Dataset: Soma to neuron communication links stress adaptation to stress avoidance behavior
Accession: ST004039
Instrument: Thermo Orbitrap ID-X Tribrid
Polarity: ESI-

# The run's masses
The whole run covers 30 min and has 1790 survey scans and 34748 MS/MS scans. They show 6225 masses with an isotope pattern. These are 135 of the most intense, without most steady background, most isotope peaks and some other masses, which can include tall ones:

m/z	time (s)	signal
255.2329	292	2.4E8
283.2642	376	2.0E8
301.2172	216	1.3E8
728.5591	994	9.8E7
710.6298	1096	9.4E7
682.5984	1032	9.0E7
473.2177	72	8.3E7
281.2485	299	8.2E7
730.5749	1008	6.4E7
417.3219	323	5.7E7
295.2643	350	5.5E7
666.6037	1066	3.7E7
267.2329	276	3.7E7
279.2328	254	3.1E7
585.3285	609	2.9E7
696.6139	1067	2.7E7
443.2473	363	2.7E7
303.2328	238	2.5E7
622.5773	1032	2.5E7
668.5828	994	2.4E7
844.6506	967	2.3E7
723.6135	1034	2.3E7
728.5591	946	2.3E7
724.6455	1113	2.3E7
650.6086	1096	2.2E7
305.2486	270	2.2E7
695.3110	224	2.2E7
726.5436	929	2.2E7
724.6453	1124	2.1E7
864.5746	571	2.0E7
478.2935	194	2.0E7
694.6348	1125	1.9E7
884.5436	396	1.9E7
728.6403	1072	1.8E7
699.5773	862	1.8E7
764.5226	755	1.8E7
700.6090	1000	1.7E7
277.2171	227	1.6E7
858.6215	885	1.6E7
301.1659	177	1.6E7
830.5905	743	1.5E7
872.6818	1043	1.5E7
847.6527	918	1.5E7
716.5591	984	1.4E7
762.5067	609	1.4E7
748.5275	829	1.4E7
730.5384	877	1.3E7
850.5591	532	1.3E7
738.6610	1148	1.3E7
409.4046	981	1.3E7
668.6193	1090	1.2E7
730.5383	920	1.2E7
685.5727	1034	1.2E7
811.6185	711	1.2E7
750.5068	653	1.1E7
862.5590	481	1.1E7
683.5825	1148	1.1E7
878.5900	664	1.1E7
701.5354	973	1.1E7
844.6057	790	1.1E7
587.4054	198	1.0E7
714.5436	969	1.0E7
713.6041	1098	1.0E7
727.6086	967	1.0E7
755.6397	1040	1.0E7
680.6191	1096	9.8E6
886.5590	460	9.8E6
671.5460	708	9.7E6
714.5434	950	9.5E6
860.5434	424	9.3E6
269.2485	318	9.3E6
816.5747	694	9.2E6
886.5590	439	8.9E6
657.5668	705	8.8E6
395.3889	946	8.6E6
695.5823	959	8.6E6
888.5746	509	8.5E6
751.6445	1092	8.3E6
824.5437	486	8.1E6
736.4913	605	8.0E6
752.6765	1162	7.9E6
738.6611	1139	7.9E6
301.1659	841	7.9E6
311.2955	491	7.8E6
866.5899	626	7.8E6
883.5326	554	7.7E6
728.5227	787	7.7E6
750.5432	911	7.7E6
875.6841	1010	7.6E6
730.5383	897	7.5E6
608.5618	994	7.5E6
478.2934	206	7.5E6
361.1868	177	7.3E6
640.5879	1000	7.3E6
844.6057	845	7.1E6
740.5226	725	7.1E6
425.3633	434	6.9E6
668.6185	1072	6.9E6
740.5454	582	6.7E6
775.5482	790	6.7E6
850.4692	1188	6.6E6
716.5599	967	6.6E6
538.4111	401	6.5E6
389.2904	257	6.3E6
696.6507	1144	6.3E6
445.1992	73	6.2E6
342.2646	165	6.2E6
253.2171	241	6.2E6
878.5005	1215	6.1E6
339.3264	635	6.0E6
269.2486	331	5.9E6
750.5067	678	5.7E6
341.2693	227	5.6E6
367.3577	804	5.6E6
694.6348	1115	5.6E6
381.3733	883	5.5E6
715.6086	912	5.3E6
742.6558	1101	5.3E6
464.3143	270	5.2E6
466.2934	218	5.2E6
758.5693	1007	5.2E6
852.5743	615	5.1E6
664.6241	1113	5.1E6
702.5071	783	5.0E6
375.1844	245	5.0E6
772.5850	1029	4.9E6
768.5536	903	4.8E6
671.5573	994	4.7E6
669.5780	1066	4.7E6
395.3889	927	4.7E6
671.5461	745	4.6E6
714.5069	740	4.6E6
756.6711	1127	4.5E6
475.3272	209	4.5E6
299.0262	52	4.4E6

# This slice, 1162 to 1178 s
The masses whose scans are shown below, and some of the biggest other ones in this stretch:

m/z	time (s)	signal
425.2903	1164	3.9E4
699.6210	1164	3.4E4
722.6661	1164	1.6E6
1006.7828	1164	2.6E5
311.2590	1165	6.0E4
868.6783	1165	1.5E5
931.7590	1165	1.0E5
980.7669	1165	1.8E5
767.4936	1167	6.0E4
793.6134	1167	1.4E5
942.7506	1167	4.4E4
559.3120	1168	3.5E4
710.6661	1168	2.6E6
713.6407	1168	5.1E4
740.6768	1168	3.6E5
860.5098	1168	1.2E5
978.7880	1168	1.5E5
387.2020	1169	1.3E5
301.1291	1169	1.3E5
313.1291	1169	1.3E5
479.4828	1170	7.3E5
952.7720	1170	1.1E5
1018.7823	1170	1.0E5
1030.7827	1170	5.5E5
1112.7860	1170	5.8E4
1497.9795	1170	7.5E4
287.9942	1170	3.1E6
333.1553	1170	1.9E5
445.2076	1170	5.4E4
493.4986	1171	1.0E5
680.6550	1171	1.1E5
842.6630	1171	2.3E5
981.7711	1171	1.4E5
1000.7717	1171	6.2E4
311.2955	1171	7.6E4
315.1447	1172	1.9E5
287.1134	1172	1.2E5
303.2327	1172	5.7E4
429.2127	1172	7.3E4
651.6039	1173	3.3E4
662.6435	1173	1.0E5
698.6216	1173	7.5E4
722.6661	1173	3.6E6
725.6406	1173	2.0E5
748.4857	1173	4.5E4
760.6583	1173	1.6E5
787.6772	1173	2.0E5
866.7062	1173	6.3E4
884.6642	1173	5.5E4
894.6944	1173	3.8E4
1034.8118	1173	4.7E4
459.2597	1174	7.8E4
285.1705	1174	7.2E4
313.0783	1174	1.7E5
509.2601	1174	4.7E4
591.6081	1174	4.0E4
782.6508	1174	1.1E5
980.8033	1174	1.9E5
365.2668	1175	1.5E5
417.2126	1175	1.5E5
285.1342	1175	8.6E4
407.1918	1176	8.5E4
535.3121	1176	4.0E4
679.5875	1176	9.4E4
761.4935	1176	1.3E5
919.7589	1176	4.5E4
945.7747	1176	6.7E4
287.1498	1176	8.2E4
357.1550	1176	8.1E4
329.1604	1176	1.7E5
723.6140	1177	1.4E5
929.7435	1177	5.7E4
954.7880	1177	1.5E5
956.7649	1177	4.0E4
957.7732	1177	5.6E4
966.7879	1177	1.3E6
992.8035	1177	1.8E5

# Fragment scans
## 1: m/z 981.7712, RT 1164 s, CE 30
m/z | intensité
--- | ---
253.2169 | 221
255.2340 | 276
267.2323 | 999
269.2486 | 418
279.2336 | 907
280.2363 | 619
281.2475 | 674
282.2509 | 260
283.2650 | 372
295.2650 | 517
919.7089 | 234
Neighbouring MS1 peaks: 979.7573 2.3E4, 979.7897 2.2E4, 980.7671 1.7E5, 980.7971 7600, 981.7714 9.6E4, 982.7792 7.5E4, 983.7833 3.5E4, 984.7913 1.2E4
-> Ion formula probably C57H107NO9P-. The selected precursor is its M+1 isotope peak.

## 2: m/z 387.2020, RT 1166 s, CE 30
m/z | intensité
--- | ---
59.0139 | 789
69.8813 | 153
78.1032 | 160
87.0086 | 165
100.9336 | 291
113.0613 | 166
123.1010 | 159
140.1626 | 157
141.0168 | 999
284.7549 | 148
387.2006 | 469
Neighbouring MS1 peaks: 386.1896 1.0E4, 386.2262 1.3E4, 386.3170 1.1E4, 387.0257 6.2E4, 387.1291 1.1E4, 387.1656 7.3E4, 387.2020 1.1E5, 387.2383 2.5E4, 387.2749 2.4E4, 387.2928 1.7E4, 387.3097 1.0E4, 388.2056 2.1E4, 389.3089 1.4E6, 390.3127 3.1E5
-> Ion formula probably C19H31O8-. Another ion of the same compound would help confirm this. Much of the strong signal is not assigned to this ion. The spectrum may be mixed.

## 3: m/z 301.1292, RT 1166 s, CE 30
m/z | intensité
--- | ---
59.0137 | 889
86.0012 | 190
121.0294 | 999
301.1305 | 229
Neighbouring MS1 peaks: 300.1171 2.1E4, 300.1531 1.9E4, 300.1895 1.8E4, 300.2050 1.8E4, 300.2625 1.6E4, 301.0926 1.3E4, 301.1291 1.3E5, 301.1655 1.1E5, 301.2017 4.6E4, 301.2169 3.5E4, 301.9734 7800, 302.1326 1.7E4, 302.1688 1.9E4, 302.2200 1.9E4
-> Ion formula probably C14H21O7-. The spectrum may be mixed.
Annotated peaks:
59.0137 = C2H3O2-
121.0294 = C7H5O2- (C7H16O5 lost)
301.1305 = precursor

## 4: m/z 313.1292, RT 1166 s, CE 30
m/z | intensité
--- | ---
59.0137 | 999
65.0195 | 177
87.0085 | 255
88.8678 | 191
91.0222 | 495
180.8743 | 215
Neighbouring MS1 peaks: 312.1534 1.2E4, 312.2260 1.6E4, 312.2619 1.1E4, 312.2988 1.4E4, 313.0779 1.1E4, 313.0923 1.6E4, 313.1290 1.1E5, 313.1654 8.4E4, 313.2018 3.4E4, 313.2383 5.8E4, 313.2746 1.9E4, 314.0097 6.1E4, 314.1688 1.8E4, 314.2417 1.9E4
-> Ion formula probably C15H21O7-. Another ion of the same compound would help confirm this. The spectrum may be mixed.
Annotated peaks:
59.0137 = C2H3O2-
87.0085 = C3H3O3-

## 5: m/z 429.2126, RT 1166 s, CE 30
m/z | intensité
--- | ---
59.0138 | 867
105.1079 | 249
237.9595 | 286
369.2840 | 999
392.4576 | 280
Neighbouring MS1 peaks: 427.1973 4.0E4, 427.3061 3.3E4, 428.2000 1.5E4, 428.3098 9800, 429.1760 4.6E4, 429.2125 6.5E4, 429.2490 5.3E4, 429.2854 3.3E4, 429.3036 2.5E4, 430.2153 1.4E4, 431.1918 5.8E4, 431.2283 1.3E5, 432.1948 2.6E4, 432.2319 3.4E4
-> Ion formula probably C21H33O9-. Another ion of the same compound would help confirm this. Much of the strong signal is not assigned to this ion. The spectrum may be mixed.

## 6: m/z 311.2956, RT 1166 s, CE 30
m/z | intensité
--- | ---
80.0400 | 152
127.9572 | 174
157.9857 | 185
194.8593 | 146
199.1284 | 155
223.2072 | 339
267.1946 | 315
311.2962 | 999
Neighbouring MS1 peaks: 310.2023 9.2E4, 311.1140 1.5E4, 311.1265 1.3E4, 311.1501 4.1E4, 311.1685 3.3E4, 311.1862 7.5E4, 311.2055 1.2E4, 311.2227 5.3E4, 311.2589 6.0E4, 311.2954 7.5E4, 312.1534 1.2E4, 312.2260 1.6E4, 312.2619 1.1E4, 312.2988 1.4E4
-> Ion formula probably C20H39O2-. A better scan would help confirm this. The spectrum may be mixed.

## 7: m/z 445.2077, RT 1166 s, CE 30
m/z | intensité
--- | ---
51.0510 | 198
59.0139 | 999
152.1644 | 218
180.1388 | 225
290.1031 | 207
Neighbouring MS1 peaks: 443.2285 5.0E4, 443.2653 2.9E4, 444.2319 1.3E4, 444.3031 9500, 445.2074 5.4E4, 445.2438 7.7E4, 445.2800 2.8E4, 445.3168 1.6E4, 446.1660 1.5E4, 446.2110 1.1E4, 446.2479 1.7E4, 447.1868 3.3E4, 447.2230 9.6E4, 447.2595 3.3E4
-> Ion formula probably C21H33O10-. A better scan would help confirm this. The spectrum may be mixed.
Annotated peaks:
59.0139 = C2H3O2-

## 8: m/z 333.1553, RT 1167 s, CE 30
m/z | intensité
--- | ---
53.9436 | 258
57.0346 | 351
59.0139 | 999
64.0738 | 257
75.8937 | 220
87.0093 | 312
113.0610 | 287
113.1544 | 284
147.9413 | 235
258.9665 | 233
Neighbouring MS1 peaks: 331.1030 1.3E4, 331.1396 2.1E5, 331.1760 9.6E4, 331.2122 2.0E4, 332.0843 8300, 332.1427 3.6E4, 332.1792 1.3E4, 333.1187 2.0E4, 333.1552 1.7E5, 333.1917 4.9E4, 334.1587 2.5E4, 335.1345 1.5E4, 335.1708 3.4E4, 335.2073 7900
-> Ion formula probably C15H25O8-.
Annotated peaks:
57.0346 = C3H5O-
59.0139 = C2H3O2-
87.0093 = C3H3O3-
113.0610 = C6H9O2-

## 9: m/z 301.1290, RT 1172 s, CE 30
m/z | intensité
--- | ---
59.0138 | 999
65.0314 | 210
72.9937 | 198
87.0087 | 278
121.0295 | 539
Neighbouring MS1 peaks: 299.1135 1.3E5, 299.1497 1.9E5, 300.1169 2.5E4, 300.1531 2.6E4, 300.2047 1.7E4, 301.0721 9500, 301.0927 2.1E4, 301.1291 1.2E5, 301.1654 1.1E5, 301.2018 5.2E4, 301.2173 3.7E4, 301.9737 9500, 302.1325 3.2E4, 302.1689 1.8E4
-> Ion formula probably C14H21O7-. The spectrum may be mixed.
Annotated peaks:
59.0138 = C2H3O2-
72.9937 = C2HO3-
87.0087 = C3H3O3-
121.0295 = C7H5O2- (C7H16O5 lost)

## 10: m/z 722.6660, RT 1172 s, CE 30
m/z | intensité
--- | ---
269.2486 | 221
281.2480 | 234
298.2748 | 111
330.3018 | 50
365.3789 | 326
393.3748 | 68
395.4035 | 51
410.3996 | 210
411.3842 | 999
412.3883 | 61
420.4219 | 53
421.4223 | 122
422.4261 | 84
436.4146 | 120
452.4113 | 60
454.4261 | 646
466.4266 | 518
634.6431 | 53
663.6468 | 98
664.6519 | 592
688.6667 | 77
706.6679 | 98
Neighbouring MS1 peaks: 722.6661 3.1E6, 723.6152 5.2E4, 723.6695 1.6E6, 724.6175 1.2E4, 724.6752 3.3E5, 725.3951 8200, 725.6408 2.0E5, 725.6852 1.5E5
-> [M-H]- of Cer 45:1;O4, C45H89NO5.
Annotated peaks:
269.2486 = C17H33O2-
281.2480 = C18H33O2-
298.2748 = C18H36NO2-
330.3018 = C19H40NO3-
365.3789 = C25H49O-
393.3748 = C26H49O2-
410.3996 = C26H52NO2-
411.3842 = C26H51O3-
420.4219 = C28H54NO-
436.4146 = C28H54NO2-
452.4113 = C28H54NO3-
454.4261 = C28H56NO3-
466.4266 = C29H56NO3-

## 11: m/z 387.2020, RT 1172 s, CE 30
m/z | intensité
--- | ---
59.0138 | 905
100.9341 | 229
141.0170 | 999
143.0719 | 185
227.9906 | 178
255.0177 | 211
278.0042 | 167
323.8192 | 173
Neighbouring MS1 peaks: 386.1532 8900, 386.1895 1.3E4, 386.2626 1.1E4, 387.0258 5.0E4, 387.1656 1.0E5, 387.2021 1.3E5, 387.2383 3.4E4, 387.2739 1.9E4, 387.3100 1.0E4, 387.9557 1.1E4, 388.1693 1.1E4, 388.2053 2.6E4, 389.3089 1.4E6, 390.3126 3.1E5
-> Ion formula probably C19H31O8-. A better scan would help confirm this. Much of the strong signal is not assigned to this ion. The spectrum may be mixed.

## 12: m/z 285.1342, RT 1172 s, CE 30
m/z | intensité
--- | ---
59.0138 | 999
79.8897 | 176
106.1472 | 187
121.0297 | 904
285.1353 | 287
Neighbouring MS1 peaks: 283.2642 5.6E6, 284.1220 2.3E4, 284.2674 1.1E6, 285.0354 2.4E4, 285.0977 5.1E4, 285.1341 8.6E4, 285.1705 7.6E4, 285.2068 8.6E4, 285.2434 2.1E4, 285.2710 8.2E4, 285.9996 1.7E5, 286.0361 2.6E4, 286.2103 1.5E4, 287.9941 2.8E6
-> Ion formula probably C14H21O6-. The spectrum may be mixed.
Annotated peaks:
59.0138 = C2H3O2-
121.0297 = C7H5O2- (C7H16O4 lost)
285.1353 = precursor

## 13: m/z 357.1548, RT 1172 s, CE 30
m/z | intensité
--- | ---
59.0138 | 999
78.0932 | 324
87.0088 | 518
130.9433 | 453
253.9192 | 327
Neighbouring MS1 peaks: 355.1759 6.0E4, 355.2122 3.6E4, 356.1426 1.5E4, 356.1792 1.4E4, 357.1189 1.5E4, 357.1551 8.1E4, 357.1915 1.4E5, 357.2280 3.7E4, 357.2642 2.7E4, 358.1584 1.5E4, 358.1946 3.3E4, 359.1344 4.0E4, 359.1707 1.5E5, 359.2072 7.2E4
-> Ion formula probably C17H25O8-. The spectrum may be mixed.
Annotated peaks:
59.0138 = C2H3O2-
87.0088 = C3H3O3-

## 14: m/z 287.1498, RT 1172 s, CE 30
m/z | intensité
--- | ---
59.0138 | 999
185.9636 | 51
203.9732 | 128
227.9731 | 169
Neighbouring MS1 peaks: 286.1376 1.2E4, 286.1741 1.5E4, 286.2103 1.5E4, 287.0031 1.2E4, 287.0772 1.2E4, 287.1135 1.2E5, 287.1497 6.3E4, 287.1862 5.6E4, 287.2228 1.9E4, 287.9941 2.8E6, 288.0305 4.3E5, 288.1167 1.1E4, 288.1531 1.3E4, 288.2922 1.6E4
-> Ion formula probably C14H23O6-. The spectrum may be mixed.
Annotated peaks:
59.0138 = C2H3O2-

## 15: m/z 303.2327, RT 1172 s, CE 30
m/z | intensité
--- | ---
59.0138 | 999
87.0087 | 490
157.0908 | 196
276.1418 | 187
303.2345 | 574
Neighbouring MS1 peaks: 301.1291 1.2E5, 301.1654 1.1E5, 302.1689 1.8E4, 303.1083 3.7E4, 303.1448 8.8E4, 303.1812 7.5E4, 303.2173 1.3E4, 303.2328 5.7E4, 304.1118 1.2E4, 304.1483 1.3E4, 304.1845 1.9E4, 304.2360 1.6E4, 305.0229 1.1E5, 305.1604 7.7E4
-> C20H31O2-; most likely C20H32O2 as [M-H]-. No structure assigned. A better scan would help confirm this. The spectrum may be mixed.
Annotated peaks:
59.0138 = C2H3O2-
303.2345 = precursor

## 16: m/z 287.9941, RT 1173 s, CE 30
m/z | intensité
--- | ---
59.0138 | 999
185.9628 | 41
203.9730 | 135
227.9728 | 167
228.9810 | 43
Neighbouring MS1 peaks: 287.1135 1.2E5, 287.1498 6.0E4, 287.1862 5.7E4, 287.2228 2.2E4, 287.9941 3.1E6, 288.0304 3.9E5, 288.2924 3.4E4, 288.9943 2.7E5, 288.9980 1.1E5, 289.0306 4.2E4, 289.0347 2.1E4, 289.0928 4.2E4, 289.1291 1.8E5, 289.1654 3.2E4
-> Mass differences fit C2H4O2 to 227.9728. Ranked ion formulas (unconfirmed): C8H8N3O5P2- 0.54. The first would be C8H9N3O5P2 as [M-H]-. Assuming C8H8N3O5P2-: fragments: 227.9728 C6H4N3O3P2-, 203.9730 C4H4N3O3P2-, 59.0138 C2H3O2-. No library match.

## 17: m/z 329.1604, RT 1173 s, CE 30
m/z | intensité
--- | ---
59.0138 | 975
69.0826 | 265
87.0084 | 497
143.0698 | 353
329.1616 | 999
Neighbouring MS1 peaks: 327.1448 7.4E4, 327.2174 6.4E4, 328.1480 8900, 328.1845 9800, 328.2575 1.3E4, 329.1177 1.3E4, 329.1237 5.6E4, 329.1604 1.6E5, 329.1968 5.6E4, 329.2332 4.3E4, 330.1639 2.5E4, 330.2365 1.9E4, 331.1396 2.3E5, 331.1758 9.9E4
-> Ion formula probably C16H25O7-. A better scan would help confirm this. The spectrum may be mixed.
Annotated peaks:
59.0138 = C2H3O2-
87.0084 = C3H3O3-
329.1616 = precursor

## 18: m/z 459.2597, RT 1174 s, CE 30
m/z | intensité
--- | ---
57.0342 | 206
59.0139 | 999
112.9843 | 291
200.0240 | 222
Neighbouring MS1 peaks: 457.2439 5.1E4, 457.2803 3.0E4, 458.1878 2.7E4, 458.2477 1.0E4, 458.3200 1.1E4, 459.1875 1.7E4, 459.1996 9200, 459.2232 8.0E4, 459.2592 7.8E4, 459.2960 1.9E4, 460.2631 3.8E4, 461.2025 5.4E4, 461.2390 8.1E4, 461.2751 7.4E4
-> Ion formula probably C23H39O9-. A better scan would help confirm this. The spectrum may be mixed.
Annotated peaks:
57.0342 = C3H5O-
59.0139 = C2H3O2-

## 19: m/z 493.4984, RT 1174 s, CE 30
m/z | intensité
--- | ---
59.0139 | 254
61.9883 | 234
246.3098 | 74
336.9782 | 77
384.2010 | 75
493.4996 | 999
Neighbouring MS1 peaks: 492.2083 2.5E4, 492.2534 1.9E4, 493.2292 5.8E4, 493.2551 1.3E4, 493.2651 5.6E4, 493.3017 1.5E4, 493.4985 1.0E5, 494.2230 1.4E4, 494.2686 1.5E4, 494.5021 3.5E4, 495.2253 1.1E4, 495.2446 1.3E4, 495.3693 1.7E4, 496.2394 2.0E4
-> Ion formula probably C33H65O2-. The spectrum may be mixed.

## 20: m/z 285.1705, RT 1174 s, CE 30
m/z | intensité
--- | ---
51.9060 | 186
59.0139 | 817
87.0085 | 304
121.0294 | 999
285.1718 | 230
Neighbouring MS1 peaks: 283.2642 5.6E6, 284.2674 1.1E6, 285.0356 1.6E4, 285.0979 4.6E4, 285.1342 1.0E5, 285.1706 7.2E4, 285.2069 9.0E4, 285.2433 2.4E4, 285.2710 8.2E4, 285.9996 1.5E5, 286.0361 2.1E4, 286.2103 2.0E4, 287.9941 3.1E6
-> Ion formula probably C15H25O5-. The spectrum may be mixed.
Annotated peaks:
59.0139 = C2H3O2-
87.0085 = C3H3O3- (C12H22O2 lost)
121.0294 = C7H5O2-
285.1718 = precursor

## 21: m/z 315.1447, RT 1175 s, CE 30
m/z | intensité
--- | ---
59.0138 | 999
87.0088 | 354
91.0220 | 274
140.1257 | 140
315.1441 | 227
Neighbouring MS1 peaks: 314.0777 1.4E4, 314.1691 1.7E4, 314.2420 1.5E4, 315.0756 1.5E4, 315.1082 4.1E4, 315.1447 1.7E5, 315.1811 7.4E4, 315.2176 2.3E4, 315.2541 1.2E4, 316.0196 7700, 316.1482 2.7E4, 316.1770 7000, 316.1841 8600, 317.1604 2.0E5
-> The ion is C15H23O7-. A better scan would help confirm this.
Annotated peaks:
59.0138 = C2H3O2-
87.0088 = C3H3O3-
315.1441 = precursor

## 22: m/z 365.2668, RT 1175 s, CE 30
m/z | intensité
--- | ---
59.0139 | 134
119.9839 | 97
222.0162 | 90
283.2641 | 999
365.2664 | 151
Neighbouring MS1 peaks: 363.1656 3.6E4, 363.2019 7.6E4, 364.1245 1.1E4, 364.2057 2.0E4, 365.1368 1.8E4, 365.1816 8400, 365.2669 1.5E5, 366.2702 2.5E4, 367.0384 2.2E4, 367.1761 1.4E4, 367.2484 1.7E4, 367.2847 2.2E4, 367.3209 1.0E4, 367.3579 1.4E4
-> Ion formula probably C20H38NaO4-. Another ion of the same compound would help confirm this.
Annotated peaks:
59.0139 = C2H3O2-
283.2641 = C18H35O2- (C2H3NaO2 lost)
365.2664 = precursor

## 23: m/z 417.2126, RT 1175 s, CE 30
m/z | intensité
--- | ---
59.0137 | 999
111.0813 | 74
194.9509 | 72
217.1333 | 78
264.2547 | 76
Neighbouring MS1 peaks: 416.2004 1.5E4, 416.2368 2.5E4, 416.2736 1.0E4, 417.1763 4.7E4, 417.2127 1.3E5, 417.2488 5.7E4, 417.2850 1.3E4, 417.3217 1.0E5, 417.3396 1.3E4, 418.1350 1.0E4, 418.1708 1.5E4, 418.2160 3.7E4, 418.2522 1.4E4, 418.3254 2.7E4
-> The ion is C20H33O9-. A better scan would help confirm this. The spectrum may be mixed.
Annotated peaks:
59.0137 = C2H3O2-
111.0813 = C7H11O-

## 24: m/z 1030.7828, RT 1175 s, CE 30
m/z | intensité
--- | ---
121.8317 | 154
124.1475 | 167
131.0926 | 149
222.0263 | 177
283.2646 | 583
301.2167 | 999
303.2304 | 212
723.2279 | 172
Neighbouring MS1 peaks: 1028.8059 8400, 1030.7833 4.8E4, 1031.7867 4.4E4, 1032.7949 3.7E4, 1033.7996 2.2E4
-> Ion formula probably C61H109NO9P-. A better scan would help confirm this.
Possible structures for C61H110NO9P [M-H]- (probability):
CCC=CCC=CCC=CCC=CCC=CCCCC(=O)OC(COC(=O)CCCCCCCCCCCCCCCCC)COP(=O)(O)OCCNC(=O)CCCCCCCCCCCCCCCCC (0.11)
CCC=CCC=CCC=CCC=CCC=CCCCC(=O)OCC(COP(=O)(O)OCCNC(=O)CCCCCCCCCCCCCCCCC)OC(=O)CCCCCCCCCCCCCCCCC (0.04)
CCC=CCC=CCC=CCC=CCC=CCCCC(=O)OCC(COP(=O)(O)OCCNC(=O)CCCCC)OC(=O)CCCCCCCCCCCCCCCCCCCCCCCCCCCCC (0.03)
CCC=CCC=CCC=CCC=CCC=CCCCC(=O)OCC(COP(=O)(O)OCCNC(=O)CCCCCCC)OC(=O)CCCCCCCCCCCCCCCCCCCCCCCCCCC (0.03)
CCC=CCC=CCC=CCC=CCC=CCCCC(=O)OCC(COP(=O)(O)OCCNC(=O)CCCCCCCCC)OC(=O)CCCCCCCCCCCCCCCCCCCCCCCCC (0.03)
something else (0.76)
Annotated peaks:
283.2646 = C18H35O2-
301.2167 = C20H29O2-

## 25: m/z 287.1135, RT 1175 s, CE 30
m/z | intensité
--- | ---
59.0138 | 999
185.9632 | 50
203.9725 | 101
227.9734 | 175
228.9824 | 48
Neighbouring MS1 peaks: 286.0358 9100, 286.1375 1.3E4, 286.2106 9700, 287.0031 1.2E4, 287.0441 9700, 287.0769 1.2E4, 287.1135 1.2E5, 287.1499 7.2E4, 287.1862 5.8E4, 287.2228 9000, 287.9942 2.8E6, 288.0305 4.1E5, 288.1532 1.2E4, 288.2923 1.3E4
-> Ranked ion formulas (unconfirmed): C13H19O7- 0.18. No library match. The spectrum may be mixed.

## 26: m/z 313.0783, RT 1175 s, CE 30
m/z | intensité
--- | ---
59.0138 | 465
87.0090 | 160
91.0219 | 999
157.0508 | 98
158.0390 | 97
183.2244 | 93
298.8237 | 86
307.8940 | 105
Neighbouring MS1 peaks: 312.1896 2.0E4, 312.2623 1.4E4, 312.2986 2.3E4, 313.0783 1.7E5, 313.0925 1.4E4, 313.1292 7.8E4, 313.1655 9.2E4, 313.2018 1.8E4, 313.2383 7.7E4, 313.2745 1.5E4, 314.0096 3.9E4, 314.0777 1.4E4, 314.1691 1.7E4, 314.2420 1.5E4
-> Ranked ion formulas (unconfirmed): C11H21O6S2- 0.20. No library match. The spectrum may be mixed.

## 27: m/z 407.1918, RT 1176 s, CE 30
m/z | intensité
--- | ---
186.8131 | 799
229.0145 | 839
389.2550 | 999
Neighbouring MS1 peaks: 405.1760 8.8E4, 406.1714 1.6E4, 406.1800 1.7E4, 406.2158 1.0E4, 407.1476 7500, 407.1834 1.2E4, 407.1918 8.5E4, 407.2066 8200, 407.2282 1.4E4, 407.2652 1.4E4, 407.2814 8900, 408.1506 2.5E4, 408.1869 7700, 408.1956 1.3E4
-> Ion formula probably C18H31O10-. A better scan would help confirm this. Much of the strong signal is not assigned to this ion.

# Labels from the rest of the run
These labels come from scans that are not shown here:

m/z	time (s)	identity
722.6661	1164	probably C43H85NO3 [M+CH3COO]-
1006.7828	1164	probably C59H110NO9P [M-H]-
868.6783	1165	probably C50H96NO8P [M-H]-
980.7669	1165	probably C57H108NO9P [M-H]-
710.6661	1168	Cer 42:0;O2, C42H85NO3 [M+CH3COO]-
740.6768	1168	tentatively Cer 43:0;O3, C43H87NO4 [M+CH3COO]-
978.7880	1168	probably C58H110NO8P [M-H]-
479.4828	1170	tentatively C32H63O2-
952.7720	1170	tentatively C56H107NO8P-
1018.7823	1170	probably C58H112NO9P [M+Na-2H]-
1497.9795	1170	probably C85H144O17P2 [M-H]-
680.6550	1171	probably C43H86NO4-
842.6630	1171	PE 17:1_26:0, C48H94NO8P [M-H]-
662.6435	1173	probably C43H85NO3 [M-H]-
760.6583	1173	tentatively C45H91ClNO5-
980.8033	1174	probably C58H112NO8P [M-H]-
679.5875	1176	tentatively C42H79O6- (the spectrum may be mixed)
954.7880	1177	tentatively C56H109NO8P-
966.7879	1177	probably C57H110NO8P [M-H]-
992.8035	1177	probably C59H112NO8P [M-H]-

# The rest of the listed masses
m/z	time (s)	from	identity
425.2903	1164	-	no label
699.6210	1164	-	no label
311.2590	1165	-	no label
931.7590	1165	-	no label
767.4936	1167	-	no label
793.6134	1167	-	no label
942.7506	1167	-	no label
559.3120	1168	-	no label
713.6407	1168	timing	probably [M+NO3]- of the molecule that gives 710.6661 (Cer 42:0;O2)
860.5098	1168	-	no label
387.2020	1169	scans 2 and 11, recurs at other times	tentatively C19H31O8- (the spectrum may be mixed) (perhaps background, or a peak's tail)
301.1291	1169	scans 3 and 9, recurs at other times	tentatively C14H21O7- (the spectrum may be mixed) (perhaps background, or a peak's tail)
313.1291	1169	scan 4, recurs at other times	tentatively C15H21O7- (the spectrum may be mixed) (perhaps background, or a peak's tail)
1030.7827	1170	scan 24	tentatively C61H109NO9P-
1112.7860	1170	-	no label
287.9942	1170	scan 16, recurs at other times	no label (perhaps background, or a peak's tail)
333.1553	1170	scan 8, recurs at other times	tentatively C15H25O8- (perhaps background, or a peak's tail)
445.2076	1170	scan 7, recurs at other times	tentatively C21H33O10- (the spectrum may be mixed) (perhaps background, or a peak's tail)
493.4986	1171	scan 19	tentatively C33H65O2- (the spectrum may be mixed)
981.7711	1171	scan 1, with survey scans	probably an isotope peak of 980.7669
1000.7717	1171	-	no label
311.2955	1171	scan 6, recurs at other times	tentatively C20H39O2- (the spectrum may be mixed) (perhaps background, or a peak's tail)
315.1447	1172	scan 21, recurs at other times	probably C15H23O7- (perhaps background, or a peak's tail)
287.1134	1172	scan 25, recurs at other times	no label (perhaps background, or a peak's tail)
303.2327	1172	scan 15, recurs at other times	probably C20H32O2 [M-H]- (the spectrum may be mixed) (perhaps background, or a peak's tail)
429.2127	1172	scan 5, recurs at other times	tentatively C21H33O9- (the spectrum may be mixed) (perhaps background, or a peak's tail)
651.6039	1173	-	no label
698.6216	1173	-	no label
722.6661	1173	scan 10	Cer 45:1;O4, C45H89NO5 [M-H]-
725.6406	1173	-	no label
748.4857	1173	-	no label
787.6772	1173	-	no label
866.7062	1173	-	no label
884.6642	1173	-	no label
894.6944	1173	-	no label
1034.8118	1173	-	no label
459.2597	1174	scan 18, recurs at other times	tentatively C23H39O9- (the spectrum may be mixed) (perhaps background, or a peak's tail)
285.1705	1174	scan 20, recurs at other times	tentatively C15H25O5- (the spectrum may be mixed) (perhaps background, or a peak's tail)
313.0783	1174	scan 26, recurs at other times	no label (perhaps background, or a peak's tail)
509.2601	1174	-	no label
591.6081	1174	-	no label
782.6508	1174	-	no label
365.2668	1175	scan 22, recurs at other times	tentatively C20H38NaO4- (perhaps background, or a peak's tail)
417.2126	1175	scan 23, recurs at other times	probably C20H33O9- (the spectrum may be mixed) (perhaps background, or a peak's tail)
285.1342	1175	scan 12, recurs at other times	tentatively C14H21O6- (the spectrum may be mixed) (perhaps background, or a peak's tail)
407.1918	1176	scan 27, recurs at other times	tentatively C18H31O10- (the spectrum may be mixed) (perhaps background, or a peak's tail)
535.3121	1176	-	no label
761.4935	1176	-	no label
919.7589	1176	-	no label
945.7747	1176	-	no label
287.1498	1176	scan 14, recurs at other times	tentatively C14H23O6- (the spectrum may be mixed) (perhaps background, or a peak's tail)
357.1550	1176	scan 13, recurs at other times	tentatively C17H25O8- (the spectrum may be mixed) (perhaps background, or a peak's tail)
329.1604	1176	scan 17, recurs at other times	tentatively C16H25O7- (the spectrum may be mixed) (perhaps background, or a peak's tail)
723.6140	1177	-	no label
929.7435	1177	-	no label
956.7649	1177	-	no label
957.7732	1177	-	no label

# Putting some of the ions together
- At 1168 s, 2 masses probably come from one molecule, Cer 42:0;O2 (C42H85NO3): 710.6661 [M+CH3COO]- and 713.6407 [M+NO3]-.